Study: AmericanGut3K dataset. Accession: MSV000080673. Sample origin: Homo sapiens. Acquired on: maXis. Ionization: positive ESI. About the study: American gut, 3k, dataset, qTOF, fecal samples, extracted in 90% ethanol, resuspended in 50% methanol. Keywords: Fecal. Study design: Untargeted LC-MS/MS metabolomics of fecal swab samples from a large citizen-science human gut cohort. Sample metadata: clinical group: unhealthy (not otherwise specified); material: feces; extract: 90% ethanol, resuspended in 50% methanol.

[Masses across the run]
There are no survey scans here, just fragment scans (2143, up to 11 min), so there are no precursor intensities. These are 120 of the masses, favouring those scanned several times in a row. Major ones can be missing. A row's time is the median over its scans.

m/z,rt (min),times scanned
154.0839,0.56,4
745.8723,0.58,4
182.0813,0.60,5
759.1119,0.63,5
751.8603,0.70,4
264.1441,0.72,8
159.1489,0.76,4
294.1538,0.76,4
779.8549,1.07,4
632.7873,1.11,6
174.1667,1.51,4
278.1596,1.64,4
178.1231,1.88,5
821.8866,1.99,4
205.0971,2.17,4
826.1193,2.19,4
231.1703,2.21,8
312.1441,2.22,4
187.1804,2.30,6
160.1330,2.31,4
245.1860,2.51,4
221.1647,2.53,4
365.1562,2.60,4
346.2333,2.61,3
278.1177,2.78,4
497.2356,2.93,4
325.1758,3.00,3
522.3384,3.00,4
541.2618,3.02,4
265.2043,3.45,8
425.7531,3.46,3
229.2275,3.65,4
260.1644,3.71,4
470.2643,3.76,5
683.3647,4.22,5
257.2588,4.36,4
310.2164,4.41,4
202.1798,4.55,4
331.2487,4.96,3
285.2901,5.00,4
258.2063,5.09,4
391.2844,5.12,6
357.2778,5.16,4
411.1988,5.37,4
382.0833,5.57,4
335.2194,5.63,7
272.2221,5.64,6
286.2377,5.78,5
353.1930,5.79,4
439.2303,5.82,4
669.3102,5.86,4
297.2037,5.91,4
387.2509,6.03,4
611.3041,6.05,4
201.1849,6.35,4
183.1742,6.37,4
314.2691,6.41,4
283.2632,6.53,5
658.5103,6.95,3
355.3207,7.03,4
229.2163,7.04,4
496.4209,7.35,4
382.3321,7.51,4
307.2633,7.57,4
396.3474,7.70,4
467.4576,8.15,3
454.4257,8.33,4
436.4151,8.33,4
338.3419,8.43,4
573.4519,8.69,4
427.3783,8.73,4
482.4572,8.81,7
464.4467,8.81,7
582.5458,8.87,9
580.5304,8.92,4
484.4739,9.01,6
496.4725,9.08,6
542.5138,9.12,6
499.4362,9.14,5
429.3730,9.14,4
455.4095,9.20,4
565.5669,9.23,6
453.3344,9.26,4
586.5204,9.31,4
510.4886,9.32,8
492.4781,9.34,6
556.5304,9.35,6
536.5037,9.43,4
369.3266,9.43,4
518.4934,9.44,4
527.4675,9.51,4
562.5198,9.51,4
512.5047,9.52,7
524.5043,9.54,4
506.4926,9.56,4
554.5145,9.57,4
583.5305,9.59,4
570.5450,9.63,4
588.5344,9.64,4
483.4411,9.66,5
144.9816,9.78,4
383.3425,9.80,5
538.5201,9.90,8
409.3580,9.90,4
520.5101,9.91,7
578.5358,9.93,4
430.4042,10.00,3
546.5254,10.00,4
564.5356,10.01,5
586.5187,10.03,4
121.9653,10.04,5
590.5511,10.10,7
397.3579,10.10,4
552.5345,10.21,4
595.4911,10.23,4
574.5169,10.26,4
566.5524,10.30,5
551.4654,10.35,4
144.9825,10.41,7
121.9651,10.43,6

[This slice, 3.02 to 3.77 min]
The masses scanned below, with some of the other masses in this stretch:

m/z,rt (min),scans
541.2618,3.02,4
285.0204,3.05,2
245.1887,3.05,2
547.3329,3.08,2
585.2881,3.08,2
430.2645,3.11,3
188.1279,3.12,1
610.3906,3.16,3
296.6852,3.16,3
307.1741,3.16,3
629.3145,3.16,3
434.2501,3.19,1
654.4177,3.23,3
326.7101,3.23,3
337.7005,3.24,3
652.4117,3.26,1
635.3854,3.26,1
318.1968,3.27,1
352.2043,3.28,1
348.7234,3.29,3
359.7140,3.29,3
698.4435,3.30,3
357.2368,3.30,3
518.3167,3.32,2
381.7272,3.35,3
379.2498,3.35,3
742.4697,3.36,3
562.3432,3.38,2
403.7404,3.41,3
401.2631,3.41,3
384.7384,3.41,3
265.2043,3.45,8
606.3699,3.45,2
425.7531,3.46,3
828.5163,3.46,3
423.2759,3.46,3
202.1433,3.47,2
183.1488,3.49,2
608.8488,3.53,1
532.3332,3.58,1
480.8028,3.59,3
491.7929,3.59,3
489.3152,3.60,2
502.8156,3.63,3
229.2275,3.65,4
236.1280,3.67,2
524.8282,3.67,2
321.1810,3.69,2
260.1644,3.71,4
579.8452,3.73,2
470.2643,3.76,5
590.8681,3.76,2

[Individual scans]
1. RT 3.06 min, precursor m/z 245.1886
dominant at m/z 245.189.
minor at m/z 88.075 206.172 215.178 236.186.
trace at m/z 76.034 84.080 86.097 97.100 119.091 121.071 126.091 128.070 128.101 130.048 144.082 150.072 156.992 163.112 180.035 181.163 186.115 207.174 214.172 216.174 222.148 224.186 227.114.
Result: Precursor loses CH2O to 215.178, C3H9N to 186.115.

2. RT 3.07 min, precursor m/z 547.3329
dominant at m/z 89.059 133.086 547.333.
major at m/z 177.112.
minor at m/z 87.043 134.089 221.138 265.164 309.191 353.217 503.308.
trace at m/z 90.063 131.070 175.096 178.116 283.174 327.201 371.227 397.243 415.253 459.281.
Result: The ion is C24H51O13+. Estimated probability 0.99. Class: Organooxygen compounds.
Peaks: 87.043 C4H7O2+; 89.059 C4H9O2+; 131.070 C6H11O3+; 133.086 C6H13O3+; 175.096 C8H15O4+; 177.112 C8H17O4+; 221.138 C10H21O5+; 265.164 C12H25O6+; 309.191 C14H29O7+; 327.201 C14H31O8+; 353.217 C16H33O8+; 547.333 C24H51O13+ (precursor)

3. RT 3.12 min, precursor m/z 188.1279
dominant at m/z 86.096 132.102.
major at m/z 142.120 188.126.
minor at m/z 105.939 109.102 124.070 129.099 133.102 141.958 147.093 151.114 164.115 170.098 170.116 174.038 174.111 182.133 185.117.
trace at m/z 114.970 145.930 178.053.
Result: C9H18NO3+; most likely C9H17NO3 as [M+H]+. No structure assigned. Estimated probability 0.92. Class: Carboxylic acids and derivatives. A better scan would help confirm this.
Peaks: 86.096 C5H12N+; 132.102 C6H14NO2+ (loss of C3H4O); 170.116 C9H16NO2+ (loss of H2O); 188.126 C9H18NO3+ (precursor)
Structure candidates for C9H17NO3 [M+H]+, most likely first: 4-methyl-2-(propanoylamino)pentanoic acid, CCC(=O)NC(CC(C)C)C(=O)O (19%); not listed (81%)

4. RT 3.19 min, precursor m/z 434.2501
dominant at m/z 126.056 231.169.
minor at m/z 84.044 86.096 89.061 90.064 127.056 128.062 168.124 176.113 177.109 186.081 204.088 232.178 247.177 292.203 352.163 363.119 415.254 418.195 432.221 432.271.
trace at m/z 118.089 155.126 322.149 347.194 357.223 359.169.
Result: Precursor loses C8H13NO5 to 231.169. By mass alone: 168.124 C7H14N5+, 86.096 C5H12N+, 84.044 C4H6NO+. Commonly read as 84.044 (glutamate or glutamine fragment), though other structures fit.

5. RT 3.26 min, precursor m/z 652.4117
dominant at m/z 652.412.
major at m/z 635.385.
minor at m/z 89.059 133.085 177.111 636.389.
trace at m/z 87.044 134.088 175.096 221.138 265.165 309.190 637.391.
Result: Tentative: HO-PEG14-OH (C28H58O15, [M+NH4]+), C(COCCOCCOCCOCCOCCO)OCCOCCOCCOCCOCCOCCOCCOCCO, or a close isomer.
Peaks: 87.044 C4H7O2+; 89.059 C4H9O2+; 133.085 C6H13O3+; 175.096 C8H15O4+; 177.111 C8H17O4+; 221.138 C10H21O5+; 635.385 C28H59O15+ (loss of NH3); 652.412 C28H62NO15+ (precursor)

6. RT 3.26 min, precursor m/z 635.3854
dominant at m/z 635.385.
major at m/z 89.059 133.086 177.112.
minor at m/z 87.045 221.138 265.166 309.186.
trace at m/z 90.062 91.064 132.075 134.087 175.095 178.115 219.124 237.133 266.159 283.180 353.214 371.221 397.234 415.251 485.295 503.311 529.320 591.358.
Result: Elutes with scan 5, and the two masses fit one molecule, C28H58O15, as [M+NH4]+ there and [M+H]+ here. Tentatively HO-PEG14-OH, OCCOCCOCCOCCOCCOCCOCCOCCOCCOCCOCCOCCOCCOCCO (C28H58O15, [M+H]+). Estimated probability 0.59. Class: Organooxygen compounds.
Peaks: 89.059 C4H9O2+; 133.086 C6H13O3+; 175.095 C8H15O4+; 177.112 C8H17O4+; 221.138 C10H21O5+; 415.251 C18H39O10+; 529.320 C24H49O12+; 591.358 C26H55O14+ (loss of C2H4O); 635.385 C28H59O15+ (precursor)
Structure candidates for C28H58O15 [M+H]+, most likely first: HO-PEG14-OH, OCCOCCOCCOCCOCCOCCOCCOCCOCCOCCOCCOCCOCCOCCO (59%); not listed (41%)

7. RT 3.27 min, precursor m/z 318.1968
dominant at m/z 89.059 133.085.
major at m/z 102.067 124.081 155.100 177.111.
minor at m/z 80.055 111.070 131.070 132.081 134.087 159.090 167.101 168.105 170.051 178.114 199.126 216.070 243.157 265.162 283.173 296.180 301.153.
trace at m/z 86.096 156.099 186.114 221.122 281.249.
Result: By mass alone: 89.059 C4H9O2+. Commonly read as 89.059 (polyethylene glycol unit), though other structures fit.

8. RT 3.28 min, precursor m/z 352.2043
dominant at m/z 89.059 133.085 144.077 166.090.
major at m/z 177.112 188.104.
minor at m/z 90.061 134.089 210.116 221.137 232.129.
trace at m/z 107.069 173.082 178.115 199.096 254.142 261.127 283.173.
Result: By mass alone: 144.077 C5H10N3O2+, 133.085 C6H13O3+, 89.059 C4H9O2+. Commonly read as 133.085 (polyethylene glycol unit), 89.059 (polyethylene glycol unit), though other structures fit.

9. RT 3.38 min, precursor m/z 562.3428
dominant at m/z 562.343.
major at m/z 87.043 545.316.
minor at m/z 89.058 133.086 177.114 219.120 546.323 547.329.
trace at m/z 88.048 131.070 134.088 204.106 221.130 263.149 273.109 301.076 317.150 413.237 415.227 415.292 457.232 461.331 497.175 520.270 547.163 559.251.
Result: C24H52NO13+; most likely C24H48O13 as [M+NH4]+. No structure assigned. Estimated probability 0.96. Class: Organooxygen compounds.
Peaks: 87.043 C4H7O2+; 131.070 C6H11O3+; 133.086 C6H13O3+; 177.114 C11H15NO+•; 545.316 C24H49O13+ (loss of NH3); 562.343 C24H52NO13+ (precursor)
Structure candidates for C24H48O13 [M+NH4]+, most likely first: CC(=O)OCCOCCOCCOCCOCCOCCOCCOCCOCCOCCOCCO (in silico) (21%); not listed (79%)

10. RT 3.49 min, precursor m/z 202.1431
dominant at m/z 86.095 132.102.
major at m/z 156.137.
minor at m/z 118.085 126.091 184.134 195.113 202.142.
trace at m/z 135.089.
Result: C10H20NO3+; most likely C10H19NO3 as [M+H]+. No structure assigned. Estimated probability 0.72. Class: Carboxylic acids and derivatives. A better scan would help confirm this.
Peaks: 118.085 C5H12NO2+ (loss of C5H8O); 126.091 C7H12NO+ (loss of C3H8O2); 132.102 C6H14NO2+ (loss of C4H6O); 156.137 C9H18NO+ (loss of CH2O2); 202.142 C10H20NO3+ (precursor)

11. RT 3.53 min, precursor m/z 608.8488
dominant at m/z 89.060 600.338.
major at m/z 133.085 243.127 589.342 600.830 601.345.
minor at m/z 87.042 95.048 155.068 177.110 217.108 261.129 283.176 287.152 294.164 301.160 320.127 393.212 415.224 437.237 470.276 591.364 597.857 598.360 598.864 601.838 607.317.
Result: By mass alone: 95.048 C6H7O+, 89.060 C4H9O2+. Commonly read as 89.060 (polyethylene glycol unit), though other structures fit.

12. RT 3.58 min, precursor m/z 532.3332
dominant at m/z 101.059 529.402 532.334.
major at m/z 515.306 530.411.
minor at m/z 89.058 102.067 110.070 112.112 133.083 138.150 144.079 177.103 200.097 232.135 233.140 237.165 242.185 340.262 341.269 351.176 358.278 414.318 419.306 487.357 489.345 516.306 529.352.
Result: The ion is C23H50NO12+. A better scan would help confirm this.

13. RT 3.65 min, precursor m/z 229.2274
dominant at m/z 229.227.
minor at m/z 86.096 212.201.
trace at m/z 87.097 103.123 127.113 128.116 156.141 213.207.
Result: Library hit: CCCCCCCC(=O)NCCCCCN; C13H28N2O; [M+H]+.
Peaks: 86.096 C5H12N+; 103.123 C5H15N2+; 212.201 C13H26NO+ (loss of NH3); 229.227 C13H29N2O+ (precursor)

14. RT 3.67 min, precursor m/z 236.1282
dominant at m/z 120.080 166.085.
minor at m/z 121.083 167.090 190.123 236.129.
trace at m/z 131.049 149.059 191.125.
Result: [M+H]+, C13H17NO3, CCCC(=O)NC(Cc1ccccc1)C(=O)O, Phe-C4:0 [level 2].
Peaks: 120.080 C8H10N+ phenylalanine immonium; 131.049 C9H7O+; 149.059 C9H9O2+ (loss of C4H9NO); 166.085 C9H12NO2+ (loss of C4H6O); 190.123 C12H16NO+ (loss of CH2O2); 236.129 C13H18NO3+ (precursor)

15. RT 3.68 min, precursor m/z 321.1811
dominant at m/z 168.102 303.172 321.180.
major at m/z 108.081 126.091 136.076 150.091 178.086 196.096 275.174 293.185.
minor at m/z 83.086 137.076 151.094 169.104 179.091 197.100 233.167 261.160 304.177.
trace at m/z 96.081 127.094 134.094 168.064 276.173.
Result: C17H25N2O4+; most likely C17H24N2O4 as [M+H]+. No structure assigned. Estimated probability 0.91.
Peaks: 83.086 C6H11+; 108.081 C7H10N+; 126.091 C7H12NO+; 136.076 C8H10NO+; 150.091 C9H12NO+; 168.102 C9H14NO2+; 178.086 C10H12NO2+; 196.096 C10H14NO3+; 261.160 C15H21N2O2+ (loss of C2H4O2); 275.174 C16H23N2O2+ (loss of CH2O2); 293.185 C16H25N2O3+ (loss of CO); 321.180 C17H25N2O4+ (precursor)

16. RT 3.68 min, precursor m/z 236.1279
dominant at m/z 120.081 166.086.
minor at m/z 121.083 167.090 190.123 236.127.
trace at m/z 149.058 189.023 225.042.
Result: Tentative composition C13H18NO3+. Estimated probability 0.79. Class: Carboxylic acids and derivatives. A better scan would help confirm this.
Peaks: 120.081 C8H10N+; 166.086 C9H12NO2+ (loss of C4H6O); 190.123 C12H16NO+ (loss of CH2O2); 236.127 C13H18NO3+ (precursor)
Structure candidates for C13H17NO3 [M+H]+, most likely first: 2-(2-methylpropanoylamino)-3-phenylpropanoic acid, CC(C)C(=O)NC(Cc1ccccc1)C(=O)O (21%); Phe-C4:0, CCCC(=O)NC(Cc1ccccc1)C(=O)O (12%); not listed (67%)

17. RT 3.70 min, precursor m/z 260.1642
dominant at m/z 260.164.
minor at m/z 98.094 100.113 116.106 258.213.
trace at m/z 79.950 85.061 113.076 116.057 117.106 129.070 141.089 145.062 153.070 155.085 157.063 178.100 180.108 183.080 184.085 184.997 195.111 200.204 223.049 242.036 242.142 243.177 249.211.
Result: C16H22NO2+; most likely C16H21NO2 as [M+H]+. No structure assigned.

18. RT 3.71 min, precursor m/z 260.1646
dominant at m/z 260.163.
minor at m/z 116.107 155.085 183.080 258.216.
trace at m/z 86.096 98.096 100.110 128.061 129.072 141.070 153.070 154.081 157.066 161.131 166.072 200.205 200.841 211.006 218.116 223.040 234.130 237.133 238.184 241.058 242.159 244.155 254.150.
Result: C16H22NO2+; most likely C16H21NO2 as [M+H]+. No structure assigned. Estimated probability 0.98. Class: Naphthalenes.
Peaks: 86.096 C5H12N+; 98.096 C6H12N+; 116.107 C6H14NO+; 128.061 C10H8+•; 141.070 C11H9+; 155.085 C12H11+; 183.080 C13H11O+; 260.163 C16H22NO2+ (precursor)

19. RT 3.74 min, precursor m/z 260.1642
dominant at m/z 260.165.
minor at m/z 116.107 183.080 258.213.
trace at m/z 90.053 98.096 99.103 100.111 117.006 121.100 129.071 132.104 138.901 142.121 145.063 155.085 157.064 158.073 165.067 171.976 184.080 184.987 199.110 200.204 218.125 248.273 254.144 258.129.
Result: C16H22NO2+; most likely C16H21NO2 as [M+H]+. No structure assigned. Estimated probability 1.00. Class: Naphthalenes.
Peaks: 98.096 C6H12N+; 116.107 C6H14NO+; 121.100 C9H13+; 142.121 C8H16NO+; 155.085 C12H11+; 157.064 C11H9O+; 183.080 C13H11O+; 199.110 C14H15O+ (loss of C2H7NO); 260.165 C16H22NO2+ (precursor)
Structure candidates for C16H21NO2 [M+H]+, most likely first: 1-naphthalen-2-yloxy-3-(propan-2-ylamino)propan-2-ol, CC(C)NCC(O)COc1ccc2ccccc2c1 (11%); not listed (89%)

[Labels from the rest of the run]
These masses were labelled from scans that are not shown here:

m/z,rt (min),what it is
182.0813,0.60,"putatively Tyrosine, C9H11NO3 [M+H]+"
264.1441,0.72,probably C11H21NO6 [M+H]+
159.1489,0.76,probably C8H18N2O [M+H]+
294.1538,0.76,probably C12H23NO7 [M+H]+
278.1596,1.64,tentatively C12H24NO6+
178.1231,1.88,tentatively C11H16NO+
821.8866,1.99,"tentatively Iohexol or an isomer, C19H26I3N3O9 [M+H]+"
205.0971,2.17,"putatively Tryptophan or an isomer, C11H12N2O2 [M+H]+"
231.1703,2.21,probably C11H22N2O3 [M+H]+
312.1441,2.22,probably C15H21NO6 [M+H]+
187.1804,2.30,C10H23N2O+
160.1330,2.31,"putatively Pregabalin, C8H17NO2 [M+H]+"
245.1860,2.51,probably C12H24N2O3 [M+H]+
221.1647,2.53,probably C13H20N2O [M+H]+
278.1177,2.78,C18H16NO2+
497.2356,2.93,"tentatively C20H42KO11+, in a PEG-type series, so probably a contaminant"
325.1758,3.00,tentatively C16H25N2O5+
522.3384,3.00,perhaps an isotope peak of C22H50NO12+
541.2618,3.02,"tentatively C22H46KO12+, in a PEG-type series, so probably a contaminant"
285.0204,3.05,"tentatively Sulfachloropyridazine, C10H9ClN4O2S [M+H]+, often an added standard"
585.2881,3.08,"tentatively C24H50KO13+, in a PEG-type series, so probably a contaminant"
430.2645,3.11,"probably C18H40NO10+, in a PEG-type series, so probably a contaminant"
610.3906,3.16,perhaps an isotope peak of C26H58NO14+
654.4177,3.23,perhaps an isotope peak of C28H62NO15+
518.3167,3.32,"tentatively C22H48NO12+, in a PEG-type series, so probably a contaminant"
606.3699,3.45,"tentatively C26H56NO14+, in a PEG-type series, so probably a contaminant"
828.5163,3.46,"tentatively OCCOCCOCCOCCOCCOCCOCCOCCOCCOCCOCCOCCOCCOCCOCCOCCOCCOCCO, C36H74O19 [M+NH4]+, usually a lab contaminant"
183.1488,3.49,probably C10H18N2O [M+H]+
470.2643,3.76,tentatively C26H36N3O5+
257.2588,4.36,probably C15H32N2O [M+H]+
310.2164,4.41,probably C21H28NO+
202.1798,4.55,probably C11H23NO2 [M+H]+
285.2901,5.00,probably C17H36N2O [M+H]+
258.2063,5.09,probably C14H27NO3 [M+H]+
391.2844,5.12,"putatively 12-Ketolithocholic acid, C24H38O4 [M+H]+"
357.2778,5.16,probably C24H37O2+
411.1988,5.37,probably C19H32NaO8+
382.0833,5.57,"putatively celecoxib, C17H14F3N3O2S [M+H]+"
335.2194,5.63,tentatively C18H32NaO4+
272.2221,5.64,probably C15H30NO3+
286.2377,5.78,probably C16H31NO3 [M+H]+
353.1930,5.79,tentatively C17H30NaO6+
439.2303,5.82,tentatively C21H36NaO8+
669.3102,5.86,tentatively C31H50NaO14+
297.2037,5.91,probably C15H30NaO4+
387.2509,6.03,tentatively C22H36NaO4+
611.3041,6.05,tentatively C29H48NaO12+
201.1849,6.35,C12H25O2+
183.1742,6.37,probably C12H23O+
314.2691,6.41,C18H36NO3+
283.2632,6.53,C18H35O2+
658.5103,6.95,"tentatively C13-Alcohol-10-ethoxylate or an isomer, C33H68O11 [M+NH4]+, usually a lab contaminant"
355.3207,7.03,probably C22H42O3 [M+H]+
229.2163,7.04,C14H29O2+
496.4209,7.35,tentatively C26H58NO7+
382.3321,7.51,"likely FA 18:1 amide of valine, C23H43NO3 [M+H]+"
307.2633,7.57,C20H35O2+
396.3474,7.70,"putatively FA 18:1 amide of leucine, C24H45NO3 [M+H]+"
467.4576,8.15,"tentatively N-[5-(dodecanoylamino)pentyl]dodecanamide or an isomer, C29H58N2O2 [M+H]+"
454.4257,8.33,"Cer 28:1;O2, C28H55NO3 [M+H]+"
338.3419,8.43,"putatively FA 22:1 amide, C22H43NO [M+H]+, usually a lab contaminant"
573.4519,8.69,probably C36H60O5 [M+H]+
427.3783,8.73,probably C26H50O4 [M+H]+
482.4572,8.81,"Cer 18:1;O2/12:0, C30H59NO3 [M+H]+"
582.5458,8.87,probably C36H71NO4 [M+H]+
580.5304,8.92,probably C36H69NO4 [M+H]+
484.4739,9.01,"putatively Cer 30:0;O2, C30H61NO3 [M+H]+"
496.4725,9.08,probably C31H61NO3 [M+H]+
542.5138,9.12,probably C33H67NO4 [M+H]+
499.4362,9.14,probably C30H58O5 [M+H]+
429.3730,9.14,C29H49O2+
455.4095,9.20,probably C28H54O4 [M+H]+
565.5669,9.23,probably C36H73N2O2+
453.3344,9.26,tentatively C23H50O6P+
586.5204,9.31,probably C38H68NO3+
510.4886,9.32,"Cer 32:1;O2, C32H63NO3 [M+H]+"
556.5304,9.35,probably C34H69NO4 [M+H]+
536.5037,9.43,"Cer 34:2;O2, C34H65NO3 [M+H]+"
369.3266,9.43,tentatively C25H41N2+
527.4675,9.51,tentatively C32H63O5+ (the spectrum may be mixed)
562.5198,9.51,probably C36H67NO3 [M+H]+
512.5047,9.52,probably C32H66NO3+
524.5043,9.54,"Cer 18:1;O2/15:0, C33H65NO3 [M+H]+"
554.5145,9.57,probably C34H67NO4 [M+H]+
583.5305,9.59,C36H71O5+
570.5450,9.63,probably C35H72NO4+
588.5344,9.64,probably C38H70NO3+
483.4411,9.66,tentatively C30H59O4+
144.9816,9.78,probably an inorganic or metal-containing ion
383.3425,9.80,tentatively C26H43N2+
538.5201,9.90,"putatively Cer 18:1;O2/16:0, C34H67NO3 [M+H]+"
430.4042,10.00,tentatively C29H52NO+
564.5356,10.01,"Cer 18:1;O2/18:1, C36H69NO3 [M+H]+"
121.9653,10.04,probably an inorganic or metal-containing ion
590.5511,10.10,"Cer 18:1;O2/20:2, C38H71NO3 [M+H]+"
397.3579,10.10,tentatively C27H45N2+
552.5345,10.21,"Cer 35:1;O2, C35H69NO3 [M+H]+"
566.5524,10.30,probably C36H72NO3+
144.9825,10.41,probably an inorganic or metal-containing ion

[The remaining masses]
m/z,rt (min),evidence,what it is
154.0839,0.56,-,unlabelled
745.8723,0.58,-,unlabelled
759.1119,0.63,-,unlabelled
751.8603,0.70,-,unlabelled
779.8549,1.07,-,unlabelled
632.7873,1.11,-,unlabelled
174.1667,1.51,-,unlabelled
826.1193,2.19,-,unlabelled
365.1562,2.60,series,"probably a PEG-type polymer or detergent, one of a series with steps of C2H4O"
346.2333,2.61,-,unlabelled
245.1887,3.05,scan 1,unlabelled
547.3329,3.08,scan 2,C24H51O13+
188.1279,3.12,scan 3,probably C9H17NO3 [M+H]+
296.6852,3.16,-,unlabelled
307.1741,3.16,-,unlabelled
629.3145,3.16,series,"probably a PEG-type polymer or detergent, one of a series with steps of C2H4O"
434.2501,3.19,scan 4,unlabelled
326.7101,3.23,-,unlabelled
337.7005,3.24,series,"probably a PEG-type polymer or detergent, one of a series with steps of C2H4O"
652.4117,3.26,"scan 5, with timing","probably [M+NH4]+ of the molecule that gives 635.3854 (tentatively HO-PEG14-OH), usually a lab contaminant"
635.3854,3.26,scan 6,"tentatively HO-PEG14-OH, C28H58O15 [M+H]+, usually a lab contaminant"
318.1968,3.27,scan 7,unlabelled
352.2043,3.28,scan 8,unlabelled
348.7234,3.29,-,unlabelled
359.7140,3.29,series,"probably a PEG-type polymer or detergent, one of a series with steps of C2H4O"
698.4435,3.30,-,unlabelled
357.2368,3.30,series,"probably a PEG-type polymer or detergent, one of a series with steps of C2H4O"
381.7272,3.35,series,"probably a PEG-type polymer or detergent, one of a series with steps of C2H4O"
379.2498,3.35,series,"probably a PEG-type polymer or detergent, one of a series with steps of C2H4O"
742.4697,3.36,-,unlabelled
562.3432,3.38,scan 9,"probably C24H48O13 [M+NH4]+, in a PEG-type series, so probably a contaminant"
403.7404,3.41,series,"probably a PEG-type polymer or detergent, one of a series with steps of C2H4O"
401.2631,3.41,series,"probably a PEG-type polymer or detergent, one of a series with steps of C2H4O"
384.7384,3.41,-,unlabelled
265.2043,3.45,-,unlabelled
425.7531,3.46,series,"probably a PEG-type polymer or detergent, one of a series with steps of C2H4O"
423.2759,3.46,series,"probably a PEG-type polymer or detergent, one of a series with steps of C2H4O"
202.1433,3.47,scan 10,probably C10H19NO3 [M+H]+
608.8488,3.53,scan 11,unlabelled
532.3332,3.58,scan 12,probably C23H50NO12+
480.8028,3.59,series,"probably a PEG-type polymer or detergent, one of a series with steps of C2H4O"
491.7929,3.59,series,"probably a PEG-type polymer or detergent, one of a series with steps of C2H4O"
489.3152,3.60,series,"probably a PEG-type polymer or detergent, one of a series with steps of C2H4O"
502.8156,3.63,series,"probably a PEG-type polymer or detergent, one of a series with steps of C2H4O"
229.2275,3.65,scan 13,"putatively CCCCCCCC(=O)NCCCCCN, C13H28N2O [M+H]+"
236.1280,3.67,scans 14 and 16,"putatively Phe-C4:0, C13H17NO3 [M+H]+"
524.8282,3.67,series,"probably a PEG-type polymer or detergent, one of a series with steps of C2H4O"
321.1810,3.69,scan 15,probably C17H24N2O4 [M+H]+
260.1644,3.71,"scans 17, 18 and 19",probably C16H21NO2 [M+H]+
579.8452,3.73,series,"probably a PEG-type polymer or detergent, one of a series with steps of C2H4O"
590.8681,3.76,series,"probably a PEG-type polymer or detergent, one of a series with steps of C2H4O"
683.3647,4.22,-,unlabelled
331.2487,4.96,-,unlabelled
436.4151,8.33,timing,probably [M+H-H2O]+ of the molecule that gives 454.4257 (Cer 28:1;O2)
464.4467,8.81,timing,probably [M+H-H2O]+ of the molecule that gives 482.4572 (Cer 18:1;O2/12:0)
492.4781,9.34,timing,probably [M+H-H2O]+ of the molecule that gives 510.4886 (Cer 32:1;O2)
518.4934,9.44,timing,probably [M+H-H2O]+ of the molecule that gives 536.5037 (Cer 34:2;O2)
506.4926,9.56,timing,probably [M+H-H2O]+ of the molecule that gives 524.5043 (Cer 18:1;O2/15:0)
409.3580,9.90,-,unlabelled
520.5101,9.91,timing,probably [M+H-H2O]+ of the molecule that gives 538.5201 (putatively Cer 18:1;O2/16:0)
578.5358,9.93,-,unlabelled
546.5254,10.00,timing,probably [M+H-H2O]+ of the molecule that gives 564.5356 (Cer 18:1;O2/18:1)
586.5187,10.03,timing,probably [M+Na]+ of the molecule that gives 564.5356 (Cer 18:1;O2/18:1)
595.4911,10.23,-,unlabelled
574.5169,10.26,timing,probably [M+Na]+ of the molecule that gives 552.5345 (Cer 35:1;O2)
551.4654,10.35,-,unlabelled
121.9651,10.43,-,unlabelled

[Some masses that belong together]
- At 3.26 min, 2 masses probably come from one molecule, tentatively HO-PEG14-OH (C28H58O15), usually a lab contaminant: 635.3854 [M+H]+ and 652.4117 [M+NH4]+.
- At 8.33 min, 2 masses probably come from one molecule, Cer 28:1;O2 (C28H55NO3): 454.4257 [M+H]+ and 436.4151 [M+H-H2O]+.
- At 8.81 min, 2 masses probably come from one molecule, Cer 18:1;O2/12:0 (C30H59NO3): 482.4572 [M+H]+ and 464.4467 [M+H-H2O]+.
- At 9.32 min, 2 masses probably come from one molecule, Cer 32:1;O2 (C32H63NO3): 510.4886 [M+H]+ and 492.4781 [M+H-H2O]+.
- At 9.43 min, 2 masses probably come from one molecule, Cer 34:2;O2 (C34H65NO3): 536.5037 [M+H]+ and 518.4934 [M+H-H2O]+.
- At 9.54 min, 2 masses probably come from one molecule, Cer 18:1;O2/15:0 (C33H65NO3): 524.5043 [M+H]+ and 506.4926 [M+H-H2O]+.
- At 9.90 min, 2 masses probably come from one molecule, putatively Cer 18:1;O2/16:0 (C34H67NO3): 538.5201 [M+H]+ and 520.5101 [M+H-H2O]+.
- At 10.01 min, 3 masses probably come from one molecule, Cer 18:1;O2/18:1 (C36H69NO3): 564.5356 [M+H]+, 586.5187 [M+Na]+ and 546.5254 [M+H-H2O]+.
- At 10.21 min, 2 masses probably come from one molecule, Cer 35:1;O2 (C35H69NO3): 552.5345 [M+H]+ and 574.5169 [M+Na]+.